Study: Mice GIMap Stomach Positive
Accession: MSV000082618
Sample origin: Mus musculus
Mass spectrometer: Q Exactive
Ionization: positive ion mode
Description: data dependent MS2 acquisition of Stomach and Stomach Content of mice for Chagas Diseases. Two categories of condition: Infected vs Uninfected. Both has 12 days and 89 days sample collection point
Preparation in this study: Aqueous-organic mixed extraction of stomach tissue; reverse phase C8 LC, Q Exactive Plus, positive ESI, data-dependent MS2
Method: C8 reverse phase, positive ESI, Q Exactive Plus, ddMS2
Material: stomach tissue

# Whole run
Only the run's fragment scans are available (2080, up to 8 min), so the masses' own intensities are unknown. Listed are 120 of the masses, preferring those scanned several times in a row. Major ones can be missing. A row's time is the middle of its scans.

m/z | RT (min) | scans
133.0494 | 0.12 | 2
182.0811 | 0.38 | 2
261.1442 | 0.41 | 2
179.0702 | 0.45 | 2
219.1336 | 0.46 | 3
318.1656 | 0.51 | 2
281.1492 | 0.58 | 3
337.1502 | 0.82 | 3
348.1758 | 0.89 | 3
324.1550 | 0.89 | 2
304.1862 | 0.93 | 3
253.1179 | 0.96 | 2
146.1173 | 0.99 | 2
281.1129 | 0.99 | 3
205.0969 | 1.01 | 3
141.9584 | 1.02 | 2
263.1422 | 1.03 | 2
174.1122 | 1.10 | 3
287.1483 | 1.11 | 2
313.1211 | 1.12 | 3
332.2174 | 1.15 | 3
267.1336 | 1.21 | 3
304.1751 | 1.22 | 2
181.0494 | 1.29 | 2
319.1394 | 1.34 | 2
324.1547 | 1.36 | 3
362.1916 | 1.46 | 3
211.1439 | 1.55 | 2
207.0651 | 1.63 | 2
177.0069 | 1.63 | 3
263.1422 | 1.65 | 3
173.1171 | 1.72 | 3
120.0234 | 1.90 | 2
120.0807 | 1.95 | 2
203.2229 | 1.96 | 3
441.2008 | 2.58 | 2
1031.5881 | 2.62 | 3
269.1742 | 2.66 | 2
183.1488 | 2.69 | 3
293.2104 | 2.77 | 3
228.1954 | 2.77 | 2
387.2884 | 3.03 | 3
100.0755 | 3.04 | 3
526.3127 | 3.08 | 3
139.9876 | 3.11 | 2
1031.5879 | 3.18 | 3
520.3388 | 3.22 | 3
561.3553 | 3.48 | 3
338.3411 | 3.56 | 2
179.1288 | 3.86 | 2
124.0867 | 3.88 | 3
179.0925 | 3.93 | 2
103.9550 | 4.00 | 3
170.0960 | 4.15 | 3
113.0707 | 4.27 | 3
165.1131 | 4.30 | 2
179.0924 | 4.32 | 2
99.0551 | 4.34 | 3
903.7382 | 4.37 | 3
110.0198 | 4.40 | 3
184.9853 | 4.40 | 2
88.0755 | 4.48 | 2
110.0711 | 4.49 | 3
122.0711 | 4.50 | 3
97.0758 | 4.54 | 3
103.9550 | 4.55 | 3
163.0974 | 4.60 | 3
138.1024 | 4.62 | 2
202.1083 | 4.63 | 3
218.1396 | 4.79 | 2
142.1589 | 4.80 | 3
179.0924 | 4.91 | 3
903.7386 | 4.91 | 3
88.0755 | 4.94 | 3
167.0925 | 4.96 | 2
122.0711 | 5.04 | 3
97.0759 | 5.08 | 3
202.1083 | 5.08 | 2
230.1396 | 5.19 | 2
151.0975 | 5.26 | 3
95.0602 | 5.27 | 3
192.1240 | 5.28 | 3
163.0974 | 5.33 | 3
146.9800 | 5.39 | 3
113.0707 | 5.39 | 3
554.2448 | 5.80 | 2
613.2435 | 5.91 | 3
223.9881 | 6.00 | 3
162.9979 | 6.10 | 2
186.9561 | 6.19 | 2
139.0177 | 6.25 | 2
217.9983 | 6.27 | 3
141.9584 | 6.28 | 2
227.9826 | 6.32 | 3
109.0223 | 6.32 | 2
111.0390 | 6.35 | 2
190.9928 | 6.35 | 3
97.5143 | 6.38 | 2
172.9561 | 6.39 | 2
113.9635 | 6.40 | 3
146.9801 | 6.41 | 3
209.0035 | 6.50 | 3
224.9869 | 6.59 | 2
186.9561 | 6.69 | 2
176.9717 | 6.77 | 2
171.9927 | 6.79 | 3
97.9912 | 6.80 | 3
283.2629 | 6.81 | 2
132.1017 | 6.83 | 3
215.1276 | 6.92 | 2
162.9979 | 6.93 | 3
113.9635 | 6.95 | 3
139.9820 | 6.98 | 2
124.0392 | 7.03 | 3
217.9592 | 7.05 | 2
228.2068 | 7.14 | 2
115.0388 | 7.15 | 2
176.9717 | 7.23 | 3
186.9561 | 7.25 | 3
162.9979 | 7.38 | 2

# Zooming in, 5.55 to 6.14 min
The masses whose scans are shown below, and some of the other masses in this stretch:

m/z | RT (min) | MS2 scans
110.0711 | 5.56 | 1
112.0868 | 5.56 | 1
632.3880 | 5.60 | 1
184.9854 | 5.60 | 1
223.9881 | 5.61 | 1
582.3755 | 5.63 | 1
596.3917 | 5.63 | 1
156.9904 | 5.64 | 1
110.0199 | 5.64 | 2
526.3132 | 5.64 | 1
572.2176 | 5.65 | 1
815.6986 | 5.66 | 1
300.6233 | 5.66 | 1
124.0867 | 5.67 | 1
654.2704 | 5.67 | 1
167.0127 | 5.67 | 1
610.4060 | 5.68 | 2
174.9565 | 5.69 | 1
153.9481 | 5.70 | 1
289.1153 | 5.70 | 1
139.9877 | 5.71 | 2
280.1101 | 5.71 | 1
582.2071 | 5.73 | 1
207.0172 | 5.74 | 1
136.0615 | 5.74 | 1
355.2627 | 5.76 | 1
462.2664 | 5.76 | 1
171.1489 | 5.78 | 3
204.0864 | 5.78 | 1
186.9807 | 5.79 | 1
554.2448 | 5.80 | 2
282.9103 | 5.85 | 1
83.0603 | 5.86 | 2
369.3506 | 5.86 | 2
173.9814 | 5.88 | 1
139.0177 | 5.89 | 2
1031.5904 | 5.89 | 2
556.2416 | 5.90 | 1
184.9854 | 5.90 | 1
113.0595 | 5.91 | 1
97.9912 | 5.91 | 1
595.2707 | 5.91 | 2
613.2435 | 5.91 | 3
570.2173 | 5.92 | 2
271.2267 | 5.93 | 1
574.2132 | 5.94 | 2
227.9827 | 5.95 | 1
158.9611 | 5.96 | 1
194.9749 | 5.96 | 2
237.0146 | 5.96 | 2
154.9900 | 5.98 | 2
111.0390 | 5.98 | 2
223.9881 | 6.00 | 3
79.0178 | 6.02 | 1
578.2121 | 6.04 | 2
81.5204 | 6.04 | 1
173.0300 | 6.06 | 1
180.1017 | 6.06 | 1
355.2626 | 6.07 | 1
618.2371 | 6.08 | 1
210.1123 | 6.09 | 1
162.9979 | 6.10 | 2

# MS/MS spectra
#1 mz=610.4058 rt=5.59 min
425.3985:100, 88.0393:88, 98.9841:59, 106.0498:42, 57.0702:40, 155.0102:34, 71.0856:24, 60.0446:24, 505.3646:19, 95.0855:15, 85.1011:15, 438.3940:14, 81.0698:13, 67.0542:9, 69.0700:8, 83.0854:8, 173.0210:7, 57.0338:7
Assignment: [M+H]+ of LPS 24:0, C30H60NO9P.
Assigned peaks: 57.0338 = C3H5O+; 57.0702 = C4H9+; 60.0446 = C2H6NO+; 67.0542 = C5H7+; 69.0700 = C5H9+; 71.0856 = C5H11+; 81.0698 = C6H9+; 83.0854 = C6H11+; 85.1011 = C6H13+; 88.0393 = C3H6NO2+; 95.0855 = C7H11+; 98.9841 = H4O4P+; 106.0498 = C3H8NO3+; 155.0102 = C3H8O5P+; 173.0210 = C3H10O6P+; 425.3985 = C27H53O3+ loss of C3H8NO6P; 438.3940 = C27H52NO3+ loss of C3H9O6P; 505.3646 = C27H54O6P+ loss of C3H7NO3

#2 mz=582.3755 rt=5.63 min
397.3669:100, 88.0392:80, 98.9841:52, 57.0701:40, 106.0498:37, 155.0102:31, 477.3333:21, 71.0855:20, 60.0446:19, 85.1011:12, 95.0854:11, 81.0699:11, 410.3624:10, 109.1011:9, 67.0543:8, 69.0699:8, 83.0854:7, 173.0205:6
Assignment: [M+H]+ of LPS 22:0, C28H56NO9P.
Assigned peaks: 57.0701 = C4H9+; 60.0446 = C2H6NO+; 67.0543 = C5H7+; 69.0699 = C5H9+; 71.0855 = C5H11+; 81.0699 = C6H9+; 83.0854 = C6H11+; 85.1011 = C6H13+; 88.0392 = C3H6NO2+; 95.0854 = C7H11+; 98.9841 = H4O4P+; 106.0498 = C3H8NO3+; 109.1011 = C8H13+; 155.0102 = C3H8O5P+; 173.0205 = C3H10O6P+; 397.3669 = C25H49O3+ loss of C3H8NO6P; 410.3624 = C25H48NO3+ loss of C3H9O6P; 477.3333 = C25H50O6P+ loss of C3H7NO3

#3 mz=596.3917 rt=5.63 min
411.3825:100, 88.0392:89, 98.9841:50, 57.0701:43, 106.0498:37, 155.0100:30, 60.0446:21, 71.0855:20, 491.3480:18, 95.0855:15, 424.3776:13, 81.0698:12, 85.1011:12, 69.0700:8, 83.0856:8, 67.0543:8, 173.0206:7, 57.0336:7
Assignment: [M+H]+ of LPS 23:0, C29H58NO9P.
Assigned peaks: 57.0336 = C3H5O+; 57.0701 = C4H9+; 60.0446 = C2H6NO+; 67.0543 = C5H7+; 69.0700 = C5H9+; 71.0855 = C5H11+; 81.0698 = C6H9+; 83.0856 = C6H11+; 85.1011 = C6H13+; 88.0392 = C3H6NO2+; 95.0855 = C7H11+; 98.9841 = H4O4P+; 106.0498 = C3H8NO3+; 155.0100 = C3H8O5P+; 173.0206 = C3H10O6P+; 411.3825 = C26H51O3+ loss of C3H8NO6P; 424.3776 = C26H50NO3+ loss of C3H9O6P; 491.3480 = C26H52O6P+ loss of C3H7NO3

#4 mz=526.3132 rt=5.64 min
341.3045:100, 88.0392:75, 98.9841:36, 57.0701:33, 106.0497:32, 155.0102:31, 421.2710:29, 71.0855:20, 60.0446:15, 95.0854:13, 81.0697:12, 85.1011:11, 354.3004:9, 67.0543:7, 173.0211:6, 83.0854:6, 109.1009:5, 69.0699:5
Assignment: [M+H]+ of LPS 18:0, C24H48NO9P.
Assigned peaks: 57.0701 = C4H9+; 60.0446 = C2H6NO+; 67.0543 = C5H7+; 69.0699 = C5H9+; 71.0855 = C5H11+; 81.0697 = C6H9+; 83.0854 = C6H11+; 85.1011 = C6H13+; 88.0392 = C3H6NO2+; 95.0854 = C7H11+; 98.9841 = H4O4P+; 106.0497 = C3H8NO3+; 109.1009 = C8H13+; 155.0102 = C3H8O5P+; 173.0211 = C3H10O6P+; 341.3045 = C21H41O3+ loss of C3H8NO6P; 354.3004 = C21H40NO3+ loss of C3H9O6P; 421.2710 = C21H42O6P+ loss of C3H7NO3

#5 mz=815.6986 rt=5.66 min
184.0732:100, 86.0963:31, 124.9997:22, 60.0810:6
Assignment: Level 3: SM 42:1;O2 | C47H95N2O6P | [M+H]+.
Assigned peaks: 60.0810 = C3H10N+; 86.0963 = C5H12N+; 124.9997 = C2H6O4P+; 184.0732 = C5H15NO4P+

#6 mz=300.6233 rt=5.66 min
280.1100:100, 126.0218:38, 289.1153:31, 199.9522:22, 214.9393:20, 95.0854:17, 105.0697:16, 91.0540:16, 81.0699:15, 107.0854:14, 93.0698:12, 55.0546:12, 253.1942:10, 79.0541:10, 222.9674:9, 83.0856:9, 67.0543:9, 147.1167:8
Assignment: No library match. Formula: undetermined. Small ions: 95.0854 C7H11+, 93.0698 C7H9+, 91.0540 C7H7+, 83.0856 C6H11+, 81.0699 C6H9+, 79.0541 C6H7+, 67.0543 C5H7+, 55.0546 C4H7+.

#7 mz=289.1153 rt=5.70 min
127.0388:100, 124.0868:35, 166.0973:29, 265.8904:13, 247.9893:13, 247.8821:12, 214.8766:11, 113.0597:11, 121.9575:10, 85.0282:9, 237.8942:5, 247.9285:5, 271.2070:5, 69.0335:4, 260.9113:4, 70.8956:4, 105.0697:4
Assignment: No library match. Formula: undetermined. Small ions: 166.0973 C8H12N3O+, 127.0388 C6H7O3+, 124.0868 C6H10N3+, 113.0597 C6H9O2+, 85.0282 C4H5O2+.

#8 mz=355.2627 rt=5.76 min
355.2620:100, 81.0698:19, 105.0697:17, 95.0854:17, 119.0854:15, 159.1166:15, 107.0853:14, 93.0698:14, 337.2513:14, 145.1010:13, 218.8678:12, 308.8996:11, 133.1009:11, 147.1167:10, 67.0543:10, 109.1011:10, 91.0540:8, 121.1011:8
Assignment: Ion formula C24H35O2+; adduct and structure open.
Assigned peaks: 67.0543 = C5H7+; 81.0698 = C6H9+; 91.0540 = C7H7+; 93.0698 = C7H9+; 95.0854 = C7H11+; 105.0697 = C8H9+; 107.0853 = C8H11+; 109.1011 = C8H13+; 119.0854 = C9H11+; 121.1011 = C9H13+; 133.1009 = C10H13+; 145.1010 = C11H13+; 147.1167 = C11H15+; 159.1166 = C12H15+ loss of C12H20O2; 337.2513 = C24H33O+ loss of H2O; 355.2620 = C24H35O2+ precursor

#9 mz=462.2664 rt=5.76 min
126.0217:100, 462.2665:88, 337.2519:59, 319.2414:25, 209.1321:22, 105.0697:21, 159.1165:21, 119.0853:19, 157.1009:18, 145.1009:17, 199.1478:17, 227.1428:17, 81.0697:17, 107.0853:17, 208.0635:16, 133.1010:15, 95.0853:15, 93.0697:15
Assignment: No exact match. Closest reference: Taurocholic acid, CC(CCC(=O)NCCS(=O)(=O)O)C1CCC2C3C(O)CC4CC(O)CCC4(C)C3CC(O)C12C ([M+H-2H2O]+ 480.2778), shifted by -18.0106 (-H2O). That gives C26H40NO4S+.
Assigned peaks: 81.0697 = C6H9+; 93.0697 = C7H9+; 95.0853 = C7H11+; 105.0697 = C8H9+; 107.0853 = C8H11+; 119.0853 = C9H11+; 126.0217 = C2H8NO3S+; 133.1010 = C10H13+; 145.1009 = C11H13+; 157.1009 = C12H13+; 159.1165 = C12H15+; 199.1478 = C15H19+; 208.0635 = C7H14NO4S+; 209.1321 = C16H17+; 319.2414 = C24H31+; 337.2519 = C24H33O+ loss of C2H7NO3S; 462.2665 = C26H40NO4S+ precursor

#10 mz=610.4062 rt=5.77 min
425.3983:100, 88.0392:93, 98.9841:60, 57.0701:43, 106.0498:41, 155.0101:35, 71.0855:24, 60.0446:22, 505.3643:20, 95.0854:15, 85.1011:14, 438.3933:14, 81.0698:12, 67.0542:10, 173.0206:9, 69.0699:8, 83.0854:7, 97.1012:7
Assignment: [M+H]+ of LPS 24:0, C30H60NO9P.
Assigned peaks: 57.0701 = C4H9+; 60.0446 = C2H6NO+; 67.0542 = C5H7+; 69.0699 = C5H9+; 71.0855 = C5H11+; 81.0698 = C6H9+; 83.0854 = C6H11+; 85.1011 = C6H13+; 88.0392 = C3H6NO2+; 95.0854 = C7H11+; 97.1012 = C7H13+; 98.9841 = H4O4P+; 106.0498 = C3H8NO3+; 155.0101 = C3H8O5P+; 173.0206 = C3H10O6P+; 425.3983 = C27H53O3+ loss of C3H8NO6P; 438.3933 = C27H52NO3+ loss of C3H9O6P; 505.3643 = C27H54O6P+ loss of C3H7NO3

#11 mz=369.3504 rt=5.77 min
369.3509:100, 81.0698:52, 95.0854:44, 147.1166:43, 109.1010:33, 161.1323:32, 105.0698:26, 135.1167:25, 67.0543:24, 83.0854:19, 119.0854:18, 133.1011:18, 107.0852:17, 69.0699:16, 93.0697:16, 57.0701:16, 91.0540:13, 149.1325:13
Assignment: Ion formula C27H45+; adduct and structure open.
Assigned peaks: 57.0701 = C4H9+; 67.0543 = C5H7+; 69.0699 = C5H9+; 81.0698 = C6H9+; 83.0854 = C6H11+; 91.0540 = C7H7+; 93.0697 = C7H9+; 95.0854 = C7H11+; 105.0698 = C8H9+; 107.0852 = C8H11+; 109.1010 = C8H13+; 119.0854 = C9H11+; 133.1011 = C10H13+; 135.1167 = C10H15+; 147.1166 = C11H15+; 149.1325 = C11H17+; 161.1323 = C12H17+; 369.3509 = C27H45+ precursor

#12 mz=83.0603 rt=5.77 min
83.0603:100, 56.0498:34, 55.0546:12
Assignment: Ion C4H7N2+, likely [M+H]+ of C4H6N2; structure open.
Assigned peaks: 56.0498 = C3H6N+ loss of HCN; 83.0603 = C4H7N2+ precursor
Candidates for C4H6N2 [M+H]+, with the chance of each: Fomepizole, Cc1cn[nH]c1 (0.25); 4-methylimidazole, Cc1cnc[nH]1 (0.05); N-methylpyrazole, Cn1cccn1 (0.04); 5-methyl-1H-pyrazole, Cc1ccn[nH]1 (0.03); 1-Methylimidazole, Cn1ccnc1 (0.03); none of these (0.60)

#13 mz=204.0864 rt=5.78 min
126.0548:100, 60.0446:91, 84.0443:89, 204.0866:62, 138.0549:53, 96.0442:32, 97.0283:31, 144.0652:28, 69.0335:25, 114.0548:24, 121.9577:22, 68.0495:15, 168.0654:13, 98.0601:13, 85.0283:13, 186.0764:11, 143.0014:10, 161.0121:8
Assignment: Ion formula C8H14NO5+; adduct and structure open.
Assigned peaks: 60.0446 = C2H6NO+ loss of C6H8O4; 68.0495 = C4H6N+ loss of C4H8O5; 69.0335 = C4H5O+ loss of C4H9NO4; 84.0443 = C4H6NO+ loss of C4H8O4; 85.0283 = C4H5O2+ loss of C4H9NO3; 96.0442 = C5H6NO+ loss of C3H8O4; 97.0283 = C5H5O2+ loss of C3H9NO3; 98.0601 = C5H8NO+ loss of C3H6O4; 114.0548 = C5H8NO2+ loss of C3H6O3; 126.0548 = C6H8NO2+ loss of C2H6O3; 138.0549 = C7H8NO2+; 144.0652 = C6H10NO3+ loss of C2H4O2; 168.0654 = C8H10NO3+ loss of 2 H2O; 186.0764 = C8H12NO4+ loss of H2O; 204.0866 = C8H14NO5+ precursor

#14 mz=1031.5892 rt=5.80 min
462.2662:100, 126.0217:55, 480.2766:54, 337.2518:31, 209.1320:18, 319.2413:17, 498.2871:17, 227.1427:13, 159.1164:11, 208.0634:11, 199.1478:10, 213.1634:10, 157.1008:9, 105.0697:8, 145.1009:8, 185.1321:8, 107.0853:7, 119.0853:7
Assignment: Ion formula C52H91N2O14S2+; adduct and structure open. Class: Steroids and steroid derivatives.
Assigned peaks: 105.0697 = C8H9+; 107.0853 = C8H11+; 119.0853 = C9H11+; 126.0217 = C2H8NO3S+; 145.1009 = C11H13+; 157.1008 = C12H13+; 159.1164 = C12H15+; 185.1321 = C14H17+; 199.1478 = C15H19+; 208.0634 = C7H14NO4S+; 213.1634 = C16H21+; 227.1427 = C16H19O+; 462.2662 = C26H40NO4S+

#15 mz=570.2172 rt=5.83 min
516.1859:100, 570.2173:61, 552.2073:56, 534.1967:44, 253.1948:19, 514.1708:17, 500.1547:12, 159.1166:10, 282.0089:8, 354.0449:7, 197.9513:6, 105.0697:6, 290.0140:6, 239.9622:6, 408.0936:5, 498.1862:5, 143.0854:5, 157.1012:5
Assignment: Level 4: C26H36NO13+.
Assigned peaks: 105.0697 = C8H9+; 143.0854 = C11H11+; 157.1012 = C12H13+; 159.1166 = C12H15+; 239.9622 = C4H2NO11+; 253.1948 = C19H25+; 282.0089 = C7H8NO11+; 290.0140 = C9H8NO10+; 354.0449 = C14H12NO10+; 408.0936 = C18H18NO10+ loss of C8H18O3; 500.1547 = C25H26NO10+; 516.1859 = C26H30NO10+ loss of 3 H2O; 534.1967 = C26H32NO11+ loss of 2 H2O; 552.2073 = C26H34NO12+ loss of H2O; 570.2173 = C26H36NO13+ precursor

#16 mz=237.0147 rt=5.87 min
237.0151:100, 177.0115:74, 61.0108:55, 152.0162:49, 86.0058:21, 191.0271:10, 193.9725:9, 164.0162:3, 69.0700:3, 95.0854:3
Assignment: Tentatively 2-(4,5-dihydro-1,3-thiazol-2-yl)-1,3-benzothiazol-6-ol, Oc1ccc2nc(C3=NCCS3)sc2c1 (C10H8N2OS2, [M+H]+). Class: Benzothiazoles.
Assigned peaks: 61.0108 = C2H5S+ loss of C8H4N2OS; 86.0058 = C3H4NS+ loss of C7H5NOS; 152.0162 = C7H6NOS+ loss of C3H3NS; 164.0162 = C8H6NOS+ loss of C2H3NS; 177.0115 = C8H5N2OS+ loss of C2H4S; 191.0271 = C9H7N2OS+ loss of CH2S; 237.0151 = C10H9N2OS2+ precursor
Candidates for C10H8N2OS2 [M+H]+, with the chance of each: 2-(4,5-dihydro-1,3-thiazol-2-yl)-1,3-benzothiazol-6-ol, Oc1ccc2nc(C3=NCCS3)sc2c1 (0.52); 2-(4,5-dihydro-1,3-thiazol-2-yl)-1,2-benzothiazol-3-one, O=c1c2ccccc2sn1C1=NCCS1 (0.04); 2-(4,5-dihydro-1,3-thiazol-2-yl)-1,3-benzothiazol-4-ol, Oc1cccc2sc(C3=NCCS3)nc12 (0.04); none of these (0.40)

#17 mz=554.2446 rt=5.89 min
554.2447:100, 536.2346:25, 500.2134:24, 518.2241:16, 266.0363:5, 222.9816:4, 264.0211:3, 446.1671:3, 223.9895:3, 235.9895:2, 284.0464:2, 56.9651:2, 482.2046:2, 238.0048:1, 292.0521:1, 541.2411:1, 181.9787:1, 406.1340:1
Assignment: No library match. Formula: undetermined. Precursor loses H2O to 536.2346, 2 H2O to 518.2241, 3 H2O to 500.2134.

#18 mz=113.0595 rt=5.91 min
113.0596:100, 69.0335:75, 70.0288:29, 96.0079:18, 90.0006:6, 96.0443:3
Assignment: Ion formula C6H9O2+; adduct and structure open.
Assigned peaks: 69.0335 = C4H5O+ loss of C2H4O; 113.0596 = C6H9O2+ precursor
Candidates for C6H10O3 [M+H-H2O]+, with the chance of each: (Hydroxyethyl)methacrylate, C=C(C)C(=O)OCCO (0.49); none of these (0.51)

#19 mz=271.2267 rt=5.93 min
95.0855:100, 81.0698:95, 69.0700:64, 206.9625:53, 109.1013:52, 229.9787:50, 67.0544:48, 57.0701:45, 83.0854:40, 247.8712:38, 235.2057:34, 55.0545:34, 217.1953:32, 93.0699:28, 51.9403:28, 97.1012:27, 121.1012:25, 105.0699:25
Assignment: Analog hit: 8-hydroxy-8-(3-octyloxiran-2-yl)octanoic acid | CCCCCCCCC1OC1C(O)CCCCCCC(=O)O | [M+H]+ | delta -44.0262 | -C2H4O. Likely C16H30O3, observed as [M+H]+. Treat the relationship as a lead only.
Assigned peaks: 55.0545 = C4H7+; 57.0701 = C4H9+; 67.0544 = C5H7+; 69.0700 = C5H9+; 81.0698 = C6H9+ loss of C10H22O3; 83.0854 = C6H11+ loss of C10H20O3; 93.0699 = C7H9+; 95.0855 = C7H11+ loss of C9H20O3; 97.1012 = C7H13+ loss of C9H18O3; 105.0699 = C8H9+; 109.1013 = C8H13+ loss of C8H18O3; 121.1012 = C9H13+; 217.1953 = C16H25+ loss of 3 H2O; 235.2057 = C16H27O+ loss of 2 H2O

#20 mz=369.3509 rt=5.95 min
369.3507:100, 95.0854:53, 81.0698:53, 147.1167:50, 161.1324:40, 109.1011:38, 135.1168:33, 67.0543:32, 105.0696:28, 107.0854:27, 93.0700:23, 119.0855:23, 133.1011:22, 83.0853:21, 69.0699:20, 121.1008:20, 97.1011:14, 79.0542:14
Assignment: Ion formula C27H45+; adduct and structure open.
Assigned peaks: 67.0543 = C5H7+; 69.0699 = C5H9+; 79.0542 = C6H7+; 81.0698 = C6H9+; 83.0853 = C6H11+; 93.0700 = C7H9+; 95.0854 = C7H11+; 97.1011 = C7H13+; 105.0696 = C8H9+; 107.0854 = C8H11+; 109.1011 = C8H13+; 119.0855 = C9H11+; 121.1008 = C9H13+; 133.1011 = C10H13+; 135.1168 = C10H15+; 147.1167 = C11H15+; 161.1324 = C12H17+; 369.3507 = C27H45+ precursor

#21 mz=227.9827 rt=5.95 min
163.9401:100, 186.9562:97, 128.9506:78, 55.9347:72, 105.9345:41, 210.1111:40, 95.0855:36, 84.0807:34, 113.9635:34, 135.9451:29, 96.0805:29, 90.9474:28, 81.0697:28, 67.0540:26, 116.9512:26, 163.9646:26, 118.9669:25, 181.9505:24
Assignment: Reads as inorganic or metal-containing ion.

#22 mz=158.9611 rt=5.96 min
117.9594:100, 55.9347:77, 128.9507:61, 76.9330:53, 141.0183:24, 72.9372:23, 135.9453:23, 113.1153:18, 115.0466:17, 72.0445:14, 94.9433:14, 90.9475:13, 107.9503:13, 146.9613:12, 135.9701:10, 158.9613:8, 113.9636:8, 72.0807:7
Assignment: Reads as inorganic or metal-containing ion.

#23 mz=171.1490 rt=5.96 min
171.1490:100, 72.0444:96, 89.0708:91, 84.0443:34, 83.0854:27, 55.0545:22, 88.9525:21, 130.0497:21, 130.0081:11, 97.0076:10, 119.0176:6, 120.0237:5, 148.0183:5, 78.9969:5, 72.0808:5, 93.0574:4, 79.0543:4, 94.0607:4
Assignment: Ion C9H19N2O+, likely [M+H]+ of C9H18N2O; structure open.
Assigned peaks: 55.0545 = C4H7+ loss of C5H12N2O; 72.0444 = C3H6NO+ loss of C6H13N; 72.0808 = C4H10N+ loss of C5H9NO; 79.0543 = C6H7+; 83.0854 = C6H11+ loss of C3H8N2O; 84.0443 = C4H6NO+ loss of C5H13N; 89.0708 = C3H9N2O+ loss of C6H10; 171.1490 = C9H19N2O+ precursor
Candidates for C9H18N2O [M+H]+, with the chance of each: 3-Cyclohexyl-1,1-dimethylurea, CN(C)C(=O)NC1CCCCC1 (0.46); none of these (0.54)

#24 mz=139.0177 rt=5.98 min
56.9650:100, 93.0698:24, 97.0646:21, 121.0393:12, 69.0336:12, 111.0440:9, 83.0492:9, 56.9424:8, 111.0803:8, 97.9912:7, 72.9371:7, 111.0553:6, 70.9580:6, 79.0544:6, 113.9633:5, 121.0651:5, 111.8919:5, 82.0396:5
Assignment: Probably not a sample metabolite as such: calcium adduct ion, CaC4H7N2O+. A better scan would help confirm this.

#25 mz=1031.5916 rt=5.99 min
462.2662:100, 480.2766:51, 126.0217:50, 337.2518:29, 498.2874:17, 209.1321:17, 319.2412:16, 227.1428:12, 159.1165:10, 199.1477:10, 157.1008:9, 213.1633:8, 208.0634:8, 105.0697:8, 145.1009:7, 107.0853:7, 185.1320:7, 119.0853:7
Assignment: Ion formula C52H91N2O14S2+; adduct and structure open.
Assigned peaks: 105.0697 = C8H9+; 107.0853 = C8H11+; 119.0853 = C9H11+; 126.0217 = C2H8NO3S+; 145.1009 = C11H13+; 157.1008 = C12H13+; 159.1165 = C12H15+; 185.1320 = C14H17+; 199.1477 = C15H19+; 208.0634 = C7H14NO4S+; 213.1633 = C16H21+; 227.1428 = C16H19O+; 462.2662 = C26H40NO4S+; 498.2874 = C26H44NO6S+

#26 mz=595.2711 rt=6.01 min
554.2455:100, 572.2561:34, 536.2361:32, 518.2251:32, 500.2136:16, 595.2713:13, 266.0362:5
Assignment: Tentative composition C28H44NaO12+. This ion alone may not settle the call. Some main peaks are unassigned, so the spectrum may be mixed.

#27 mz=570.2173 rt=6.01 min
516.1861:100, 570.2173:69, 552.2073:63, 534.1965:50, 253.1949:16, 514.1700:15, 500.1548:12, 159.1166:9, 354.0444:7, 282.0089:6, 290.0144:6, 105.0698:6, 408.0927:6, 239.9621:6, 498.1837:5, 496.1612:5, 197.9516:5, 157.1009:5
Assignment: Precursor ion composition C26H36NO13+; no structure assigned.
Assigned peaks: 105.0698 = C8H9+; 157.1009 = C12H13+; 159.1166 = C12H15+; 239.9621 = C4H2NO11+; 253.1949 = C19H25+; 282.0089 = C7H8NO11+; 290.0144 = C9H8NO10+; 354.0444 = C14H12NO10+; 408.0927 = C18H18NO10+ loss of C8H18O3; 500.1548 = C25H26NO10+; 516.1861 = C26H30NO10+ loss of 3 H2O; 534.1965 = C26H32NO11+ loss of 2 H2O; 552.2073 = C26H34NO12+ loss of H2O; 570.2173 = C26H36NO13+ precursor

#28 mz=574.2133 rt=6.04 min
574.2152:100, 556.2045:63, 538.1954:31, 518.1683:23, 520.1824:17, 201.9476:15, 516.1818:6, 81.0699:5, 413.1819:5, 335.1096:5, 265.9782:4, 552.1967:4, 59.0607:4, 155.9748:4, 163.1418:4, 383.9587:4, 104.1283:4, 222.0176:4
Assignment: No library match. Formula: undetermined. Precursor loses H2O to 556.2045, 3 H2O to 520.1824. Small ions: 81.0699 C6H9+, 59.0607 C2H7N2+.

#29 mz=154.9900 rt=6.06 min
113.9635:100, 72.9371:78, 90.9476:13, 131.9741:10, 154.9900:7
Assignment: Reads as inorganic or metal-containing ion.

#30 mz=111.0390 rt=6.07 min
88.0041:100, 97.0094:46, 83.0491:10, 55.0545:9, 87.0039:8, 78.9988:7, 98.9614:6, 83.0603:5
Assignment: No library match. Formula: undetermined.

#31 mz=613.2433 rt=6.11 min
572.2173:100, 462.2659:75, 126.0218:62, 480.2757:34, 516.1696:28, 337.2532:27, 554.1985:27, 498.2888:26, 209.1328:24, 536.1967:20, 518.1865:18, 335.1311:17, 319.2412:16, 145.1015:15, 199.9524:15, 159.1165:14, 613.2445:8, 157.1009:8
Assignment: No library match. Formula candidates: C27H42N4O8PS+, score 0.14. Small ions: 159.1165 C12H15+, 157.1009 C12H13+, 145.1015 C11H13+.

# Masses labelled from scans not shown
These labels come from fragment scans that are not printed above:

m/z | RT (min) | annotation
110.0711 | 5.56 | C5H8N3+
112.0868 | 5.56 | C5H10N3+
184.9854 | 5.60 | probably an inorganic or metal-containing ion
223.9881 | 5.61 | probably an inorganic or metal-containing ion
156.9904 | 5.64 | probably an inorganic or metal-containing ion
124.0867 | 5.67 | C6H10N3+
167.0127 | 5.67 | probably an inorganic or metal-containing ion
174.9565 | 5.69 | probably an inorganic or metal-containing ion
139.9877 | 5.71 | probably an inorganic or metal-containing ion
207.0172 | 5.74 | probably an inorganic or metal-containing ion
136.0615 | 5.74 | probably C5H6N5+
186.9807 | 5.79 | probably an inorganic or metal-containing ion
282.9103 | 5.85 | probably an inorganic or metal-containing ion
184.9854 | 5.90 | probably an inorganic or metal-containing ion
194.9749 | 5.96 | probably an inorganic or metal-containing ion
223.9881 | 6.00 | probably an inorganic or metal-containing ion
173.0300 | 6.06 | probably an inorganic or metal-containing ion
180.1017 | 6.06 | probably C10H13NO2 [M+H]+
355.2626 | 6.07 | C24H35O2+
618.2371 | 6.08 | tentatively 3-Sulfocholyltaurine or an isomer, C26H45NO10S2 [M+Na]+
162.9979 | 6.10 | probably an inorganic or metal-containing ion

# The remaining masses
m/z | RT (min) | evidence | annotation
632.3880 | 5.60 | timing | probably [M+Na]+ of the molecule that gives 610.4060 (LPS 24:0)
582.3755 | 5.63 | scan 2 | LPS 22:0, C28H56NO9P [M+H]+
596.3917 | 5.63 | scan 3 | LPS 23:0, C29H58NO9P [M+H]+
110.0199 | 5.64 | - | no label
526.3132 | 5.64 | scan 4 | LPS 18:0, C24H48NO9P [M+H]+
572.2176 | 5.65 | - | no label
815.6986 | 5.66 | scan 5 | SM 42:1;O2, C47H95N2O6P [M+H]+
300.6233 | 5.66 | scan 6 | no label
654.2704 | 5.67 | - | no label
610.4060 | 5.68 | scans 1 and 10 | LPS 24:0, C30H60NO9P [M+H]+
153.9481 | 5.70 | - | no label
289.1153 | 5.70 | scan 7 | no label
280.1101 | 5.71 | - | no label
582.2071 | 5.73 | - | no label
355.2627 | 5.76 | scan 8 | C24H35O2+
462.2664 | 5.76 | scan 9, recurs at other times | C26H40NO4S+ (perhaps background, or a peak's tail)
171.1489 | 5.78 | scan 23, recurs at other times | probably C9H18N2O [M+H]+ (perhaps background, or a peak's tail)
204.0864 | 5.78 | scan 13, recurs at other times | C8H14NO5+ (perhaps background, or a peak's tail)
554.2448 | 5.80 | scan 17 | no label
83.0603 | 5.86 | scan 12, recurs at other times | probably C4H6N2 [M+H]+ (perhaps background, or a peak's tail)
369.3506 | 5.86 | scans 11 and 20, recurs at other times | C27H45+ (perhaps background, or a peak's tail)
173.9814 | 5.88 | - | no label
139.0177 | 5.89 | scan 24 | probably a calcium adduct ion
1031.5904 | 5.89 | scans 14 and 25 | C52H91N2O14S2+
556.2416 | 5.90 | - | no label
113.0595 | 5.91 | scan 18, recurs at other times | C6H9O2+ (perhaps background, or a peak's tail)
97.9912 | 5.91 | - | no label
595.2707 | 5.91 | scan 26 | tentatively C28H44NaO12+ (the spectrum may be mixed)
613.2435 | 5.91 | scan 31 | no label
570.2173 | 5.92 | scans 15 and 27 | C26H36NO13+
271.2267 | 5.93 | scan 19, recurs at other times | probably C16H30O3 [M+H]+ (perhaps background, or a peak's tail)
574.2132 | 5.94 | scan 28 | no label
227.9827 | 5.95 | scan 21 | probably an inorganic or metal-containing ion
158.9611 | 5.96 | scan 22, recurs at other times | probably an inorganic or metal-containing ion (perhaps background, or a peak's tail)
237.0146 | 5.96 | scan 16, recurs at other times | tentatively 2-(4,5-dihydro-1,3-thiazol-2-yl)-1,3-benzothiazol-6-ol, C10H8N2OS2 [M+H]+ (perhaps background, or a peak's tail)
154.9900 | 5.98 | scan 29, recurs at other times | probably an inorganic or metal-containing ion (perhaps background, or a peak's tail)
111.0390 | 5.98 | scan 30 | no label
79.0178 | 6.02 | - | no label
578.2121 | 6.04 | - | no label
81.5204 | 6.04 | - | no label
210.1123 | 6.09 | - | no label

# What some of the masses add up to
- At 5.68 min, 2 masses probably come from one molecule, LPS 24:0 (C30H60NO9P): 610.4060 [M+H]+ and 632.3880 [M+Na]+.